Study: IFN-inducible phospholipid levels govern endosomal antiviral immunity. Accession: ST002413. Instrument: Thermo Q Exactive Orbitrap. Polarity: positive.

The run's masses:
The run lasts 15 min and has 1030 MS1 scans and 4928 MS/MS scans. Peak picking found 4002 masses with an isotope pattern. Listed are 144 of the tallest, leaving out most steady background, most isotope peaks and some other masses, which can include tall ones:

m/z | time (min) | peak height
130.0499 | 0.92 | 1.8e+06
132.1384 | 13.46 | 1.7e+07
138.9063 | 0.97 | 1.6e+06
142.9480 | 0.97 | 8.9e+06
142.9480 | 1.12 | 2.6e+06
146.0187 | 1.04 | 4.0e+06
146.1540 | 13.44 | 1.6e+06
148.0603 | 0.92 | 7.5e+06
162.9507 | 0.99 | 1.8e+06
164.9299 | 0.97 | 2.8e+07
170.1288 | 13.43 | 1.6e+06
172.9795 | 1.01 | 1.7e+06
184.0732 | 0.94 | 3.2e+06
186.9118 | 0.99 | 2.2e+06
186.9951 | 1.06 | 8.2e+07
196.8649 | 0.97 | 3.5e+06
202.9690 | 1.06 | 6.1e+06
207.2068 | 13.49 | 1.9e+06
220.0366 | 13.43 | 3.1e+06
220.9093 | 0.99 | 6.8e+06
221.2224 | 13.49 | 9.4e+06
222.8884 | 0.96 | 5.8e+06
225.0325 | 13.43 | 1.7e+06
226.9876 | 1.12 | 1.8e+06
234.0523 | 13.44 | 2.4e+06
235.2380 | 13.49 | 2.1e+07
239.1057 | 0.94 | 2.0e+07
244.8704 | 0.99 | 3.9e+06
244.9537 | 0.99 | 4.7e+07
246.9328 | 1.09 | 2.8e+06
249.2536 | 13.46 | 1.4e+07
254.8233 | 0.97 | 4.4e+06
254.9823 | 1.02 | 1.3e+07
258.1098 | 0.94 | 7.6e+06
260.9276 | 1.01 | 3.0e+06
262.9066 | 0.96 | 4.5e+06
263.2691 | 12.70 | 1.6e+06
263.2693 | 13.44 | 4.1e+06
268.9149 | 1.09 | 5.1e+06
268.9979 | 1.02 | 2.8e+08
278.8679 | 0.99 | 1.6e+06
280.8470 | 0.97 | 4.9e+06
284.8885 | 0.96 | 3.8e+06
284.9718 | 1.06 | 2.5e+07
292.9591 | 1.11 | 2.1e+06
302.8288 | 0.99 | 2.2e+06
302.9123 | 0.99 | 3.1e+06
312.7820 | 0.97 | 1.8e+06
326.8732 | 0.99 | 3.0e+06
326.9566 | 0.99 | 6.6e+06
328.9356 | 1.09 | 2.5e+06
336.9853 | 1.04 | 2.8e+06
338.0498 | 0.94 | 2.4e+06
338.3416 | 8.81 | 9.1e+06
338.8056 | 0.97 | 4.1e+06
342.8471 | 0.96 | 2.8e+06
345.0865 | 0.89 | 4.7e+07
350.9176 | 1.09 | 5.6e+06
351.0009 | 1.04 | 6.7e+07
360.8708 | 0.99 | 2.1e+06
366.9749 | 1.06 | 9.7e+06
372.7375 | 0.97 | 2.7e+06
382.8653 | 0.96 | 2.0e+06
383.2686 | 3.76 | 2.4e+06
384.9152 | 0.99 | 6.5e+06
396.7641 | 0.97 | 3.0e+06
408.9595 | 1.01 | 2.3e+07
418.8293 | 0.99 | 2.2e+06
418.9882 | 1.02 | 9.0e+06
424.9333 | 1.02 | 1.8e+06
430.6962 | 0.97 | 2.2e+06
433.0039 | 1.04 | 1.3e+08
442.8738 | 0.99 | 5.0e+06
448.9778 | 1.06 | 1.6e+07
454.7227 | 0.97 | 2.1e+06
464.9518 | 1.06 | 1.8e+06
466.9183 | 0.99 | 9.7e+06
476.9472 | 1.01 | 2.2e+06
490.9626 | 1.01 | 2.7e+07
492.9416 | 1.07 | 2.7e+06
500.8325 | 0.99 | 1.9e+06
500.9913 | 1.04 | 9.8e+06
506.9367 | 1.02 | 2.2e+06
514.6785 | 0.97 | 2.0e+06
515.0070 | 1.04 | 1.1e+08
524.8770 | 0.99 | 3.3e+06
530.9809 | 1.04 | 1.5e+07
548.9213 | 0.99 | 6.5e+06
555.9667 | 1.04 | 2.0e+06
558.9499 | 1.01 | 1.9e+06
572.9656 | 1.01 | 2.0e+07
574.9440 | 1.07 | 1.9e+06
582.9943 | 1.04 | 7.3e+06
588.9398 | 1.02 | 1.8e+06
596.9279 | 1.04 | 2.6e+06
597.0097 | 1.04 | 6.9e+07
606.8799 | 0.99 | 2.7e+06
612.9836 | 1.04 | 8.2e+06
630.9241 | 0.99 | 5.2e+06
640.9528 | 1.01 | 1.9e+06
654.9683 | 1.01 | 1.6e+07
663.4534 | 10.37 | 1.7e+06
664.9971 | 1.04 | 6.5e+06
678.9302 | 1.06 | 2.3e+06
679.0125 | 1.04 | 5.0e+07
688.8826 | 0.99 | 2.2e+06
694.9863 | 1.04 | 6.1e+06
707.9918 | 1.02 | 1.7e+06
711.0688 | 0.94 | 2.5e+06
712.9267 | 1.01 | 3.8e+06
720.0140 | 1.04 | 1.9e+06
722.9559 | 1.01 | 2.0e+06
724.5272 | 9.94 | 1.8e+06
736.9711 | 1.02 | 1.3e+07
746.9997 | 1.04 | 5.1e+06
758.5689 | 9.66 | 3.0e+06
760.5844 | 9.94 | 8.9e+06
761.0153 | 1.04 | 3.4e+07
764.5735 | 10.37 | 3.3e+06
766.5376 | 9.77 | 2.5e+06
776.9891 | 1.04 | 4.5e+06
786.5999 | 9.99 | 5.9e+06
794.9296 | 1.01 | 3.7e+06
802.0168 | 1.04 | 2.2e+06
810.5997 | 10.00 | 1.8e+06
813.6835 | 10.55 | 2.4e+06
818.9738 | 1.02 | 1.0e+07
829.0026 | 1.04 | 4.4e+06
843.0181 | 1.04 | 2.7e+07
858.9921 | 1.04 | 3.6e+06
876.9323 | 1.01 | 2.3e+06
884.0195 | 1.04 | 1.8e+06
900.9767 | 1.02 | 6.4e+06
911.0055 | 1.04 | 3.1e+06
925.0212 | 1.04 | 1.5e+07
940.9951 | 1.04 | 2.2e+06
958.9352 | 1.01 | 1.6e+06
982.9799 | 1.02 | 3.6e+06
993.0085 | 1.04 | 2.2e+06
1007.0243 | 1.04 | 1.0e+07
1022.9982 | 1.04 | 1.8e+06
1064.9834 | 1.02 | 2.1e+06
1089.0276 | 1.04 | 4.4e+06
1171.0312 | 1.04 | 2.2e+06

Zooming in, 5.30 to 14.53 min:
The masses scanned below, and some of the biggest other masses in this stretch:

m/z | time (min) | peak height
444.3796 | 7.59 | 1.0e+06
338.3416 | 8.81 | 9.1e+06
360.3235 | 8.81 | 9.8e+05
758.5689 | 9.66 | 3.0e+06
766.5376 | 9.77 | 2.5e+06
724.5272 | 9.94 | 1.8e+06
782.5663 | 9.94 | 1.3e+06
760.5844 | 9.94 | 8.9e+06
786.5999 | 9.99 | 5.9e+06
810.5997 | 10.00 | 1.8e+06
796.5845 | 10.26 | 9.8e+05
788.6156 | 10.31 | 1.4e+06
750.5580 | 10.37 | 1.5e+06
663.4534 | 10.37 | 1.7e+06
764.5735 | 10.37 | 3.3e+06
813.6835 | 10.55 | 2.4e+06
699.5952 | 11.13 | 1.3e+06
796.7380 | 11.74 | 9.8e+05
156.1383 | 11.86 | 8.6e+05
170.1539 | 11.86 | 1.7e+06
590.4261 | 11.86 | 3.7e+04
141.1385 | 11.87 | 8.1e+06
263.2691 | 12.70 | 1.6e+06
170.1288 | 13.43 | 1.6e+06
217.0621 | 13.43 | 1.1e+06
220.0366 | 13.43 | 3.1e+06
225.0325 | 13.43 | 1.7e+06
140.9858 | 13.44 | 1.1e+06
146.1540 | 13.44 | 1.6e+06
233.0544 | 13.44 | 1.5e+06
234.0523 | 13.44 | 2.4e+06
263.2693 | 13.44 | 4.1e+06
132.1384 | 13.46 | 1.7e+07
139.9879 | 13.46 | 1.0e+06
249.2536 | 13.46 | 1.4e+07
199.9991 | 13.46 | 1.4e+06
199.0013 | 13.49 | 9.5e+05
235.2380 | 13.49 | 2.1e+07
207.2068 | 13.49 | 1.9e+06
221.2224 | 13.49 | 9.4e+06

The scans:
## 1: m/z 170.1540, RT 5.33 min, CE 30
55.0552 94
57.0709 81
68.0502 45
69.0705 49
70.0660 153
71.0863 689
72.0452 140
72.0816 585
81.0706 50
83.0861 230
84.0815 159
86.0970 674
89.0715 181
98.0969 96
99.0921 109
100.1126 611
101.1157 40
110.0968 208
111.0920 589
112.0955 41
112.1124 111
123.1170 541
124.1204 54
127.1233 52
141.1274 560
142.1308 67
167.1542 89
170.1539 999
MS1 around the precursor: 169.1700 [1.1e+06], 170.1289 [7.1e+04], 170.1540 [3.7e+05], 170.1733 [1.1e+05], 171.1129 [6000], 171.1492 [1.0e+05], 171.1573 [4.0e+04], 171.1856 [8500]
Likely formula C10H19NO ([M+H]+, ion C10H20NO+). (p = 0.84).
Annotated peaks: m/z 170.1539 C10H20NO+ (precursor) | m/z 141.1274 C9H17O+ | m/z 123.1170 C9H15+ | m/z 112.1124 C7H14N+ | m/z 110.0968 C7H12N+ | m/z 100.1126 C6H14N+ | m/z 98.0969 C6H12N+ | m/z 86.0970 C5H12N+ | m/z 84.0815 C5H10N+ | m/z 83.0861 C6H11+ | m/z 81.0706 C6H9+ | m/z 72.0816 C4H10N+ | m/z 72.0452 C3H6NO+ | m/z 71.0863 C5H11+ | m/z 70.0660 C4H8N+ | m/z 69.0705 C5H9+ | m/z 68.0502 C4H6N+ | m/z 57.0709 C4H9+ | m/z 55.0552 C4H7+

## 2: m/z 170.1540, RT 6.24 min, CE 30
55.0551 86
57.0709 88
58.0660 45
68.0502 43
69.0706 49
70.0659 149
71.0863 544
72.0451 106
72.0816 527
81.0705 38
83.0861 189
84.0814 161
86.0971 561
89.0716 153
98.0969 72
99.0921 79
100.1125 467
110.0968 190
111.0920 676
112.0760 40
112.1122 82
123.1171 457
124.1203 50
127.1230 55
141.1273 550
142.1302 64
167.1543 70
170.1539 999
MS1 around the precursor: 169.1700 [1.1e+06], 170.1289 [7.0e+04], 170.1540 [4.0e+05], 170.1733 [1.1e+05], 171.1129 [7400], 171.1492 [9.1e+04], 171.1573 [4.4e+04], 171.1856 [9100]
Likely formula C10H19NO ([M+H]+, ion C10H20NO+). (p = 0.84).
Annotated peaks: m/z 170.1539 C10H20NO+ (precursor) | m/z 141.1273 C9H17O+ | m/z 123.1171 C9H15+ | m/z 112.1122 C7H14N+ | m/z 112.0760 C6H10NO+ | m/z 110.0968 C7H12N+ | m/z 100.1125 C6H14N+ | m/z 98.0969 C6H12N+ | m/z 86.0971 C5H12N+ | m/z 84.0814 C5H10N+ | m/z 83.0861 C6H11+ | m/z 81.0705 C6H9+ | m/z 72.0816 C4H10N+ | m/z 72.0451 C3H6NO+ | m/z 71.0863 C5H11+ | m/z 70.0659 C4H8N+ | m/z 69.0706 C5H9+ | m/z 68.0502 C4H6N+ | m/z 58.0660 C3H8N+ | m/z 57.0709 C4H9+ | m/z 55.0551 C4H7+

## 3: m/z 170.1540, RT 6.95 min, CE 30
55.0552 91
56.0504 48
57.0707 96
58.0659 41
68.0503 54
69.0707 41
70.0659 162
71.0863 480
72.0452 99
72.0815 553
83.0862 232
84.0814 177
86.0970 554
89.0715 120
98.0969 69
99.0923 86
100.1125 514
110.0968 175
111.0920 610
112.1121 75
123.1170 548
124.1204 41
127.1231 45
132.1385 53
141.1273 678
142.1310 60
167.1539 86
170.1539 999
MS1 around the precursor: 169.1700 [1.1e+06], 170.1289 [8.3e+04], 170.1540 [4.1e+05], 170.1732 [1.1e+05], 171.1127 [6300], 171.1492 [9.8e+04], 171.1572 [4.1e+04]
Likely formula C10H19NO ([M+H]+, ion C10H20NO+). (p = 0.84).
Annotated peaks: m/z 170.1539 C10H20NO+ (precursor) | m/z 141.1273 C9H17O+ | m/z 132.1385 C7H18NO+ | m/z 123.1170 C9H15+ | m/z 112.1121 C7H14N+ | m/z 110.0968 C7H12N+ | m/z 100.1125 C6H14N+ | m/z 98.0969 C6H12N+ | m/z 86.0970 C5H12N+ | m/z 84.0814 C5H10N+ | m/z 83.0862 C6H11+ | m/z 72.0815 C4H10N+ | m/z 72.0452 C3H6NO+ | m/z 71.0863 C5H11+ | m/z 70.0659 C4H8N+ | m/z 69.0707 C5H9+ | m/z 68.0503 C4H6N+ | m/z 58.0659 C3H8N+ | m/z 57.0707 C4H9+ | m/z 56.0504 C3H6N+ | m/z 55.0552 C4H7+

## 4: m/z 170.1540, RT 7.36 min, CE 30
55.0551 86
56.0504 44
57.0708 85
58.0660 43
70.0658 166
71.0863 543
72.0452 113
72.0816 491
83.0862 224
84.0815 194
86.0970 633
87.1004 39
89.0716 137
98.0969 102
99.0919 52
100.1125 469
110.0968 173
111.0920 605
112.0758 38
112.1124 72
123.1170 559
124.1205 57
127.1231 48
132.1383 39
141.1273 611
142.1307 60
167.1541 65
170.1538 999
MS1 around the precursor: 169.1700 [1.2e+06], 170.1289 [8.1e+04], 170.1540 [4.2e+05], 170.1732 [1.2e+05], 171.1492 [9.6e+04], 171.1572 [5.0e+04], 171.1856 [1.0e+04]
Likely formula C10H19NO ([M+H]+, ion C10H20NO+). (p = 0.84).
Annotated peaks: m/z 170.1538 C10H20NO+ (precursor) | m/z 141.1273 C9H17O+ | m/z 132.1383 C7H18NO+ | m/z 123.1170 C9H15+ | m/z 112.1124 C7H14N+ | m/z 112.0758 C6H10NO+ | m/z 110.0968 C7H12N+ | m/z 100.1125 C6H14N+ | m/z 98.0969 C6H12N+ | m/z 86.0970 C5H12N+ | m/z 84.0815 C5H10N+ | m/z 83.0862 C6H11+ | m/z 72.0816 C4H10N+ | m/z 72.0452 C3H6NO+ | m/z 71.0863 C5H11+ | m/z 70.0658 C4H8N+ | m/z 58.0660 C3H8N+ | m/z 57.0708 C4H9+ | m/z 56.0504 C3H6N+ | m/z 55.0551 C4H7+

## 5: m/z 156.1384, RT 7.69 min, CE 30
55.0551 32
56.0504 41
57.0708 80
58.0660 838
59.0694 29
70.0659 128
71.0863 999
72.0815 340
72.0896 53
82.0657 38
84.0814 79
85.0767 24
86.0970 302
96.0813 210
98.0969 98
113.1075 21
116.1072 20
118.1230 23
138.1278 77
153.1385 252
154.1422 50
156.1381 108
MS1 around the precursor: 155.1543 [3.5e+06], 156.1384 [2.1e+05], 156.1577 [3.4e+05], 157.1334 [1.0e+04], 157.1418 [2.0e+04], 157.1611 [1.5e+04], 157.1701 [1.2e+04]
Likely formula C9H17NO ([M+H]+, ion C9H18NO+). (p = 0.91).
Annotated peaks: m/z 156.1381 C9H18NO+ (precursor) | m/z 138.1278 C9H16N+ | m/z 98.0969 C6H12N+ | m/z 96.0813 C6H10N+ | m/z 86.0970 C5H12N+ | m/z 84.0814 C5H10N+ | m/z 72.0815 C4H10N+ | m/z 71.0863 C5H11+ | m/z 70.0659 C4H8N+ | m/z 58.0660 C3H8N+ | m/z 57.0708 C4H9+ | m/z 56.0504 C3H6N+

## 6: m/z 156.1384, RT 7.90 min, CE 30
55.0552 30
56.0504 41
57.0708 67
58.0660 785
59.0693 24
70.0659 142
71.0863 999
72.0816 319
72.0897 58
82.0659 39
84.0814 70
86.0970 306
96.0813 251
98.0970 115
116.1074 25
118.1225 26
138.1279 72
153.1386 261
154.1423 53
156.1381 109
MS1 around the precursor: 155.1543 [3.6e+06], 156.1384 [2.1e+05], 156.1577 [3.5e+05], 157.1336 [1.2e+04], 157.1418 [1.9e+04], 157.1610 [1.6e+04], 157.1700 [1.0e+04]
Likely formula C9H17NO ([M+H]+, ion C9H18NO+). (p = 0.91).
Annotated peaks: m/z 156.1381 C9H18NO+ (precursor) | m/z 138.1279 C9H16N+ | m/z 98.0970 C6H12N+ | m/z 96.0813 C6H10N+ | m/z 86.0970 C5H12N+ | m/z 84.0814 C5H10N+ | m/z 72.0816 C4H10N+ | m/z 71.0863 C5H11+ | m/z 70.0659 C4H8N+ | m/z 58.0660 C3H8N+ | m/z 57.0708 C4H9+ | m/z 56.0504 C3H6N+

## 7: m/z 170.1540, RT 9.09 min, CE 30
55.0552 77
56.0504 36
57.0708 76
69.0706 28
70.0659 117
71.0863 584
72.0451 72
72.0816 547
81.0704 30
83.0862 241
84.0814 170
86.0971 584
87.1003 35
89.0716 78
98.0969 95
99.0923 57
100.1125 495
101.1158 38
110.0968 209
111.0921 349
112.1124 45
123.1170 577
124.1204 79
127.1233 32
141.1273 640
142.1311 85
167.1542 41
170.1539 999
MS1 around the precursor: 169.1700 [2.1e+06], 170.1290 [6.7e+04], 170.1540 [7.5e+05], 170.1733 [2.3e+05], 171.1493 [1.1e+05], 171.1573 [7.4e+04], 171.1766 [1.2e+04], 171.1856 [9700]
Likely formula C10H19NO ([M+H]+, ion C10H20NO+). (p = 0.84).
Annotated peaks: m/z 170.1539 C10H20NO+ (precursor) | m/z 141.1273 C9H17O+ | m/z 123.1170 C9H15+ | m/z 112.1124 C7H14N+ | m/z 110.0968 C7H12N+ | m/z 100.1125 C6H14N+ | m/z 98.0969 C6H12N+ | m/z 86.0971 C5H12N+ | m/z 84.0814 C5H10N+ | m/z 83.0862 C6H11+ | m/z 81.0704 C6H9+ | m/z 72.0816 C4H10N+ | m/z 72.0451 C3H6NO+ | m/z 71.0863 C5H11+ | m/z 70.0659 C4H8N+ | m/z 69.0706 C5H9+ | m/z 57.0708 C4H9+ | m/z 56.0504 C3H6N+ | m/z 55.0552 C4H7+

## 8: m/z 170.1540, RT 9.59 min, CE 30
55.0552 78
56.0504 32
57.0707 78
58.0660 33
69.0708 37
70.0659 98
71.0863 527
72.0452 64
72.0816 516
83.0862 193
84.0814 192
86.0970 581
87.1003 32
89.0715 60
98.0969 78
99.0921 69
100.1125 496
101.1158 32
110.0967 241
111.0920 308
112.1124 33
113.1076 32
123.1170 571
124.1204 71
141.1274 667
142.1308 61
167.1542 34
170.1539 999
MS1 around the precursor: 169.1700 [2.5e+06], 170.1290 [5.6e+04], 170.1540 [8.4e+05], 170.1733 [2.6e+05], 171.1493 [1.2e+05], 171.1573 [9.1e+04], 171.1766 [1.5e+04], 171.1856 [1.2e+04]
Likely formula C10H19NO ([M+H]+, ion C10H20NO+). (p = 0.84).
Annotated peaks: m/z 170.1539 C10H20NO+ (precursor) | m/z 141.1274 C9H17O+ | m/z 123.1170 C9H15+ | m/z 112.1124 C7H14N+ | m/z 110.0967 C7H12N+ | m/z 100.1125 C6H14N+ | m/z 98.0969 C6H12N+ | m/z 86.0970 C5H12N+ | m/z 84.0814 C5H10N+ | m/z 83.0862 C6H11+ | m/z 72.0816 C4H10N+ | m/z 72.0452 C3H6NO+ | m/z 71.0863 C5H11+ | m/z 70.0659 C4H8N+ | m/z 69.0708 C5H9+ | m/z 58.0660 C3H8N+ | m/z 57.0707 C4H9+ | m/z 56.0504 C3H6N+ | m/z 55.0552 C4H7+

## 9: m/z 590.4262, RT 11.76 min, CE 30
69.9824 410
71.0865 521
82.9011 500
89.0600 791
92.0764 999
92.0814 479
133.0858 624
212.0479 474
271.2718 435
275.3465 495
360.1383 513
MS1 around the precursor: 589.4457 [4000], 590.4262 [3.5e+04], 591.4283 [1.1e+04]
Ion formula probably C31H60NO9+. Some main peaks are unassigned, so the spectrum may be mixed.

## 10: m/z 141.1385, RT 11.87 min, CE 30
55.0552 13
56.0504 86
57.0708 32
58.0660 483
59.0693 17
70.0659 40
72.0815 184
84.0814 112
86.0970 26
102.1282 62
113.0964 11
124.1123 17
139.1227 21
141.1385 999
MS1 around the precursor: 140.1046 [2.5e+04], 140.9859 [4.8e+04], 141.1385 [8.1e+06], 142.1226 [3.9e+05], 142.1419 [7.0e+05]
Likely formula C8H16N2 ([M+H]+, ion C8H17N2+). (p = 0.72).
Annotated peaks: m/z 141.1385 C8H17N2+ (precursor) | m/z 102.1282 C6H16N+ | m/z 86.0970 C5H12N+ | m/z 84.0814 C5H10N+ | m/z 72.0815 C4H10N+ | m/z 70.0659 C4H8N+ | m/z 58.0660 C3H8N+ | m/z 57.0708 C4H9+ | m/z 56.0504 C3H6N+

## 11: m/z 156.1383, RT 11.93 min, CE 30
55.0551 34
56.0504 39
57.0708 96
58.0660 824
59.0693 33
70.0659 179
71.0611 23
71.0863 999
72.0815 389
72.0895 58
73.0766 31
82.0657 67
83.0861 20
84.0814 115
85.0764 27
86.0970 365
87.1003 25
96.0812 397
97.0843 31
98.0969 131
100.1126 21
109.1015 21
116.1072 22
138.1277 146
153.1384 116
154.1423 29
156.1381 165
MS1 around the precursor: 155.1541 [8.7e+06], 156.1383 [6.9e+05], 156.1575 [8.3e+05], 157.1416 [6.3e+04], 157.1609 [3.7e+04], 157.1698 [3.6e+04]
Likely formula C9H17NO ([M+H]+, ion C9H18NO+). (p = 0.91).
Annotated peaks: m/z 156.1381 C9H18NO+ (precursor) | m/z 138.1277 C9H16N+ | m/z 98.0969 C6H12N+ | m/z 96.0812 C6H10N+ | m/z 86.0970 C5H12N+ | m/z 84.0814 C5H10N+ | m/z 82.0657 C5H8N+ | m/z 72.0815 C4H10N+ | m/z 71.0863 C5H11+ | m/z 70.0659 C4H8N+ | m/z 58.0660 C3H8N+ | m/z 57.0708 C4H9+

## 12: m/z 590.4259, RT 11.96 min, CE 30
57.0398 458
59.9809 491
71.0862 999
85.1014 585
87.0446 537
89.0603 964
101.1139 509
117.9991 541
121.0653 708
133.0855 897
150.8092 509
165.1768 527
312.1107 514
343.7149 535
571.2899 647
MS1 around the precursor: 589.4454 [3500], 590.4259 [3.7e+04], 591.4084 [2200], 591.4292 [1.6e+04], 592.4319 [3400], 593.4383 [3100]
Likely CCCCCCCCCc1ccc(OCCOCCOCCOCCOCCOCCOCCOCCO)cc1 (C31H56O9, [M+NH4]+).

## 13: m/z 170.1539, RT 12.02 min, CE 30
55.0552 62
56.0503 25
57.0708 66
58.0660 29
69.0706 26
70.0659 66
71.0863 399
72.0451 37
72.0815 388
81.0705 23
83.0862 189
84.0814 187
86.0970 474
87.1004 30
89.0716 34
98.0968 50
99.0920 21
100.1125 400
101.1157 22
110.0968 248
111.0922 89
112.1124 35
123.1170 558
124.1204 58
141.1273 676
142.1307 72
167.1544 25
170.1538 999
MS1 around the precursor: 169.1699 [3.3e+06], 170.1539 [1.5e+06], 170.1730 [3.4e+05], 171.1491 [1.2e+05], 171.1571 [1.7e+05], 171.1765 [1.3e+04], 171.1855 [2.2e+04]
Likely formula C10H19NO ([M+H]+, ion C10H20NO+). (p = 0.84).
Annotated peaks: m/z 170.1538 C10H20NO+ (precursor) | m/z 141.1273 C9H17O+ | m/z 123.1170 C9H15+ | m/z 112.1124 C7H14N+ | m/z 110.0968 C7H12N+ | m/z 100.1125 C6H14N+ | m/z 98.0968 C6H12N+ | m/z 86.0970 C5H12N+ | m/z 84.0814 C5H10N+ | m/z 83.0862 C6H11+ | m/z 72.0815 C4H10N+ | m/z 72.0451 C3H6NO+ | m/z 71.0863 C5H11+ | m/z 70.0659 C4H8N+ | m/z 58.0660 C3H8N+ | m/z 57.0708 C4H9+ | m/z 55.0552 C4H7+

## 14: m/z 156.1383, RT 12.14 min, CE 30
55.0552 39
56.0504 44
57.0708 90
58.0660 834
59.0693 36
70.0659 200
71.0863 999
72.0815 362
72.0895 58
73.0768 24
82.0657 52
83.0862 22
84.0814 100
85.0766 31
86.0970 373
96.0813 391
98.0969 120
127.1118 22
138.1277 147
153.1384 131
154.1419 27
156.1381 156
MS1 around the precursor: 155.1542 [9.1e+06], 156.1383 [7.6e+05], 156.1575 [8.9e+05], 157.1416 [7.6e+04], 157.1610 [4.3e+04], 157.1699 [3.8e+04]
Likely formula C9H17NO ([M+H]+, ion C9H18NO+). (p = 0.91).
Annotated peaks: m/z 156.1381 C9H18NO+ (precursor) | m/z 138.1277 C9H16N+ | m/z 98.0969 C6H12N+ | m/z 96.0813 C6H10N+ | m/z 86.0970 C5H12N+ | m/z 84.0814 C5H10N+ | m/z 82.0657 C5H8N+ | m/z 72.0815 C4H10N+ | m/z 71.0863 C5H11+ | m/z 70.0659 C4H8N+ | m/z 58.0660 C3H8N+ | m/z 57.0708 C4H9+ | m/z 56.0504 C3H6N+

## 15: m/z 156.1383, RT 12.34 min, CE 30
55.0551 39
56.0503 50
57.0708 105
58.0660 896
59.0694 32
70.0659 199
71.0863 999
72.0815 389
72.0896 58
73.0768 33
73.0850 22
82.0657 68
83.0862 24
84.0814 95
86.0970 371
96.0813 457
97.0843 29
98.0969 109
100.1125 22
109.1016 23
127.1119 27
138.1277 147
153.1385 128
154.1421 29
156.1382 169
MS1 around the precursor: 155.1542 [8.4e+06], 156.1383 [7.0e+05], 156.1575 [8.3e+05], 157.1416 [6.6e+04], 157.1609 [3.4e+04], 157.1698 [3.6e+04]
Likely formula C9H17NO ([M+H]+, ion C9H18NO+). (p = 0.91).
Annotated peaks: m/z 156.1382 C9H18NO+ (precursor) | m/z 138.1277 C9H16N+ | m/z 98.0969 C6H12N+ | m/z 96.0813 C6H10N+ | m/z 86.0970 C5H12N+ | m/z 84.0814 C5H10N+ | m/z 82.0657 C5H8N+ | m/z 72.0815 C4H10N+ | m/z 71.0863 C5H11+ | m/z 70.0659 C4H8N+ | m/z 58.0660 C3H8N+ | m/z 57.0708 C4H9+ | m/z 56.0503 C3H6N+

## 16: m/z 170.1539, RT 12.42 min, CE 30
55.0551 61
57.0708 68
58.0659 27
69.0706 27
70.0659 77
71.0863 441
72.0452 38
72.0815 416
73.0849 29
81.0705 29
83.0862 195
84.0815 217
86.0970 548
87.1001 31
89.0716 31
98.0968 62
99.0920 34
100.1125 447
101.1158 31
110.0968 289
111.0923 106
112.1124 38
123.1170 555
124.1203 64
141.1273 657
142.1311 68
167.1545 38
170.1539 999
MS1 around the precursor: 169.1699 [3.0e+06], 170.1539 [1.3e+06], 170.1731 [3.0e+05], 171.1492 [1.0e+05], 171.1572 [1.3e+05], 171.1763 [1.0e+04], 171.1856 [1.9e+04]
Likely formula C10H19NO ([M+H]+, ion C10H20NO+). (p = 0.84).
Annotated peaks: m/z 170.1539 C10H20NO+ (precursor) | m/z 141.1273 C9H17O+ | m/z 123.1170 C9H15+ | m/z 112.1124 C7H14N+ | m/z 110.0968 C7H12N+ | m/z 100.1125 C6H14N+ | m/z 98.0968 C6H12N+ | m/z 86.0970 C5H12N+ | m/z 84.0815 C5H10N+ | m/z 83.0862 C6H11+ | m/z 81.0705 C6H9+ | m/z 72.0815 C4H10N+ | m/z 72.0452 C3H6NO+ | m/z 71.0863 C5H11+ | m/z 70.0659 C4H8N+ | m/z 69.0706 C5H9+ | m/z 58.0659 C3H8N+ | m/z 57.0708 C4H9+ | m/z 55.0551 C4H7+

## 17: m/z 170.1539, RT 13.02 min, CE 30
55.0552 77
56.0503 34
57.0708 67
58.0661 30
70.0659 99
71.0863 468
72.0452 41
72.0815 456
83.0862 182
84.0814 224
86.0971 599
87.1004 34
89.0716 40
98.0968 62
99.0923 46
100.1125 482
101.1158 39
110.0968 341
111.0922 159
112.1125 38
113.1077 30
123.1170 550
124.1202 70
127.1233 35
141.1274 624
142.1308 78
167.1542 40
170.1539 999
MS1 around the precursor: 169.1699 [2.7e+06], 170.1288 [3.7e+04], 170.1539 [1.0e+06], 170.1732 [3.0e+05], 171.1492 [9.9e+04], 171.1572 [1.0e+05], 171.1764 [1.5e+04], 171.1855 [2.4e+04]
Composition C10H20NO+; not identified further. (p = 0.97).
Annotated peaks: m/z 170.1539 C10H20NO+ (precursor) | m/z 141.1274 C9H17O+ | m/z 123.1170 C9H15+ | m/z 112.1125 C7H14N+ | m/z 110.0968 C7H12N+ | m/z 100.1125 C6H14N+ | m/z 98.0968 C6H12N+ | m/z 86.0971 C5H12N+ | m/z 84.0814 C5H10N+ | m/z 83.0862 C6H11+ | m/z 72.0815 C4H10N+ | m/z 72.0452 C3H6NO+ | m/z 71.0863 C5H11+ | m/z 70.0659 C4H8N+ | m/z 58.0661 C3H8N+ | m/z 57.0708 C4H9+ | m/z 56.0503 C3H6N+ | m/z 55.0552 C4H7+

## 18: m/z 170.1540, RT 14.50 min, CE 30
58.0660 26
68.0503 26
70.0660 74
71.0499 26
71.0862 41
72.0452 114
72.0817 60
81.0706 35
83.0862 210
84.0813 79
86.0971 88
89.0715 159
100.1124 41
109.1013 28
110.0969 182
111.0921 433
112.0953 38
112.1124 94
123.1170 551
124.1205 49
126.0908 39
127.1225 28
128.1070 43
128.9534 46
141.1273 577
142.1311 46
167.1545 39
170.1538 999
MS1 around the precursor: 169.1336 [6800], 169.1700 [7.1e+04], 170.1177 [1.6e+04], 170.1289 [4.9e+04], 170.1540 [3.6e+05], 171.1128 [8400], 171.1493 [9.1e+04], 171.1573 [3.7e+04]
Likely formula C10H19NO ([M+H]+, ion C10H20NO+). (p = 0.81).
Annotated peaks: m/z 170.1538 C10H20NO+ (precursor) | m/z 141.1273 C9H17O+ | m/z 128.1070 C7H14NO+ | m/z 123.1170 C9H15+ | m/z 112.1124 C7H14N+ | m/z 110.0969 C7H12N+ | m/z 109.1013 C8H13+ | m/z 100.1124 C6H14N+ | m/z 86.0971 C5H12N+ | m/z 84.0813 C5H10N+ | m/z 83.0862 C6H11+ | m/z 81.0706 C6H9+ | m/z 72.0817 C4H10N+ | m/z 72.0452 C3H6NO+ | m/z 71.0862 C5H11+ | m/z 71.0499 C4H7O+ | m/z 70.0660 C4H8N+ | m/z 68.0503 C4H6N+ | m/z 58.0660 C3H8N+

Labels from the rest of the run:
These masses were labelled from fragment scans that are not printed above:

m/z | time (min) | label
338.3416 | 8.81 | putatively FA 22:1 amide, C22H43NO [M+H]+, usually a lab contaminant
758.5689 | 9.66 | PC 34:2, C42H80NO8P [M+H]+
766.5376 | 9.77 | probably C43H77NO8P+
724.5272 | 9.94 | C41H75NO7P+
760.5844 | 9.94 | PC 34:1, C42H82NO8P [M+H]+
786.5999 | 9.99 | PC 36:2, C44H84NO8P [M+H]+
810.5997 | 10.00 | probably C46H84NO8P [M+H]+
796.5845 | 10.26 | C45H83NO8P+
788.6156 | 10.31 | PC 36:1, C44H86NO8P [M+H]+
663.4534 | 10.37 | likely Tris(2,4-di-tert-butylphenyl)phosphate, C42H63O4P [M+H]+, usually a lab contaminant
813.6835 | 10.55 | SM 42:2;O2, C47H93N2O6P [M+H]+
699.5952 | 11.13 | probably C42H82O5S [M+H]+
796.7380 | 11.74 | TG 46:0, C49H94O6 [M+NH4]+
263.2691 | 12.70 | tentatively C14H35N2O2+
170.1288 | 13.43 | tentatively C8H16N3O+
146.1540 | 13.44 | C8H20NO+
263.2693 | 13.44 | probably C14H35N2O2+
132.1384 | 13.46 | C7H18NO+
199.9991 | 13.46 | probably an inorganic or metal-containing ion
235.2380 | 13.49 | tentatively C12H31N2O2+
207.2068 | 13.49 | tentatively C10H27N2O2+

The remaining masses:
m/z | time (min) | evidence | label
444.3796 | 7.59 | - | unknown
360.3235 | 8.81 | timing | probably [M+Na]+ of the molecule that gives 338.3416 (putatively FA 22:1 amide), usually a lab contaminant
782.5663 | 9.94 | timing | probably [M+Na]+ of the molecule that gives 760.5844 (PC 34:1)
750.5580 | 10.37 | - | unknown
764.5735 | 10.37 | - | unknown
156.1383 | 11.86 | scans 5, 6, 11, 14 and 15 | probably C9H17NO [M+H]+
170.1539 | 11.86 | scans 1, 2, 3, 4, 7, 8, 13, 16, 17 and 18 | probably C10H19NO [M+H]+
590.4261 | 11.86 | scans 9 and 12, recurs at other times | likely CCCCCCCCCc1ccc(OCCOCCOCCOCCOCCOCCOCCOCCO)cc1, C31H56O9 [M+NH4]+, usually a lab contaminant (perhaps background, or a peak's tail)
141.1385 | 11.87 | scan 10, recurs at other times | probably C8H16N2 [M+H]+ (perhaps background, or a peak's tail)
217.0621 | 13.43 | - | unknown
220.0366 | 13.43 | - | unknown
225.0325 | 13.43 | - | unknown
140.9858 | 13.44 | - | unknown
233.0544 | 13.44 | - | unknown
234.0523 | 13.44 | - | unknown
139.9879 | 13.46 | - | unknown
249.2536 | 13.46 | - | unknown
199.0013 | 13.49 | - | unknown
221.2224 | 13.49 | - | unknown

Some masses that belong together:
- At 8.81 min, 2 masses probably come from one molecule, putatively FA 22:1 amide (C22H43NO), usually a lab contaminant: 338.3416 [M+H]+ and 360.3235 [M+Na]+.
- At 9.94 min, 2 masses probably come from one molecule, PC 34:1 (C42H82NO8P): 760.5844 [M+H]+ and 782.5663 [M+Na]+.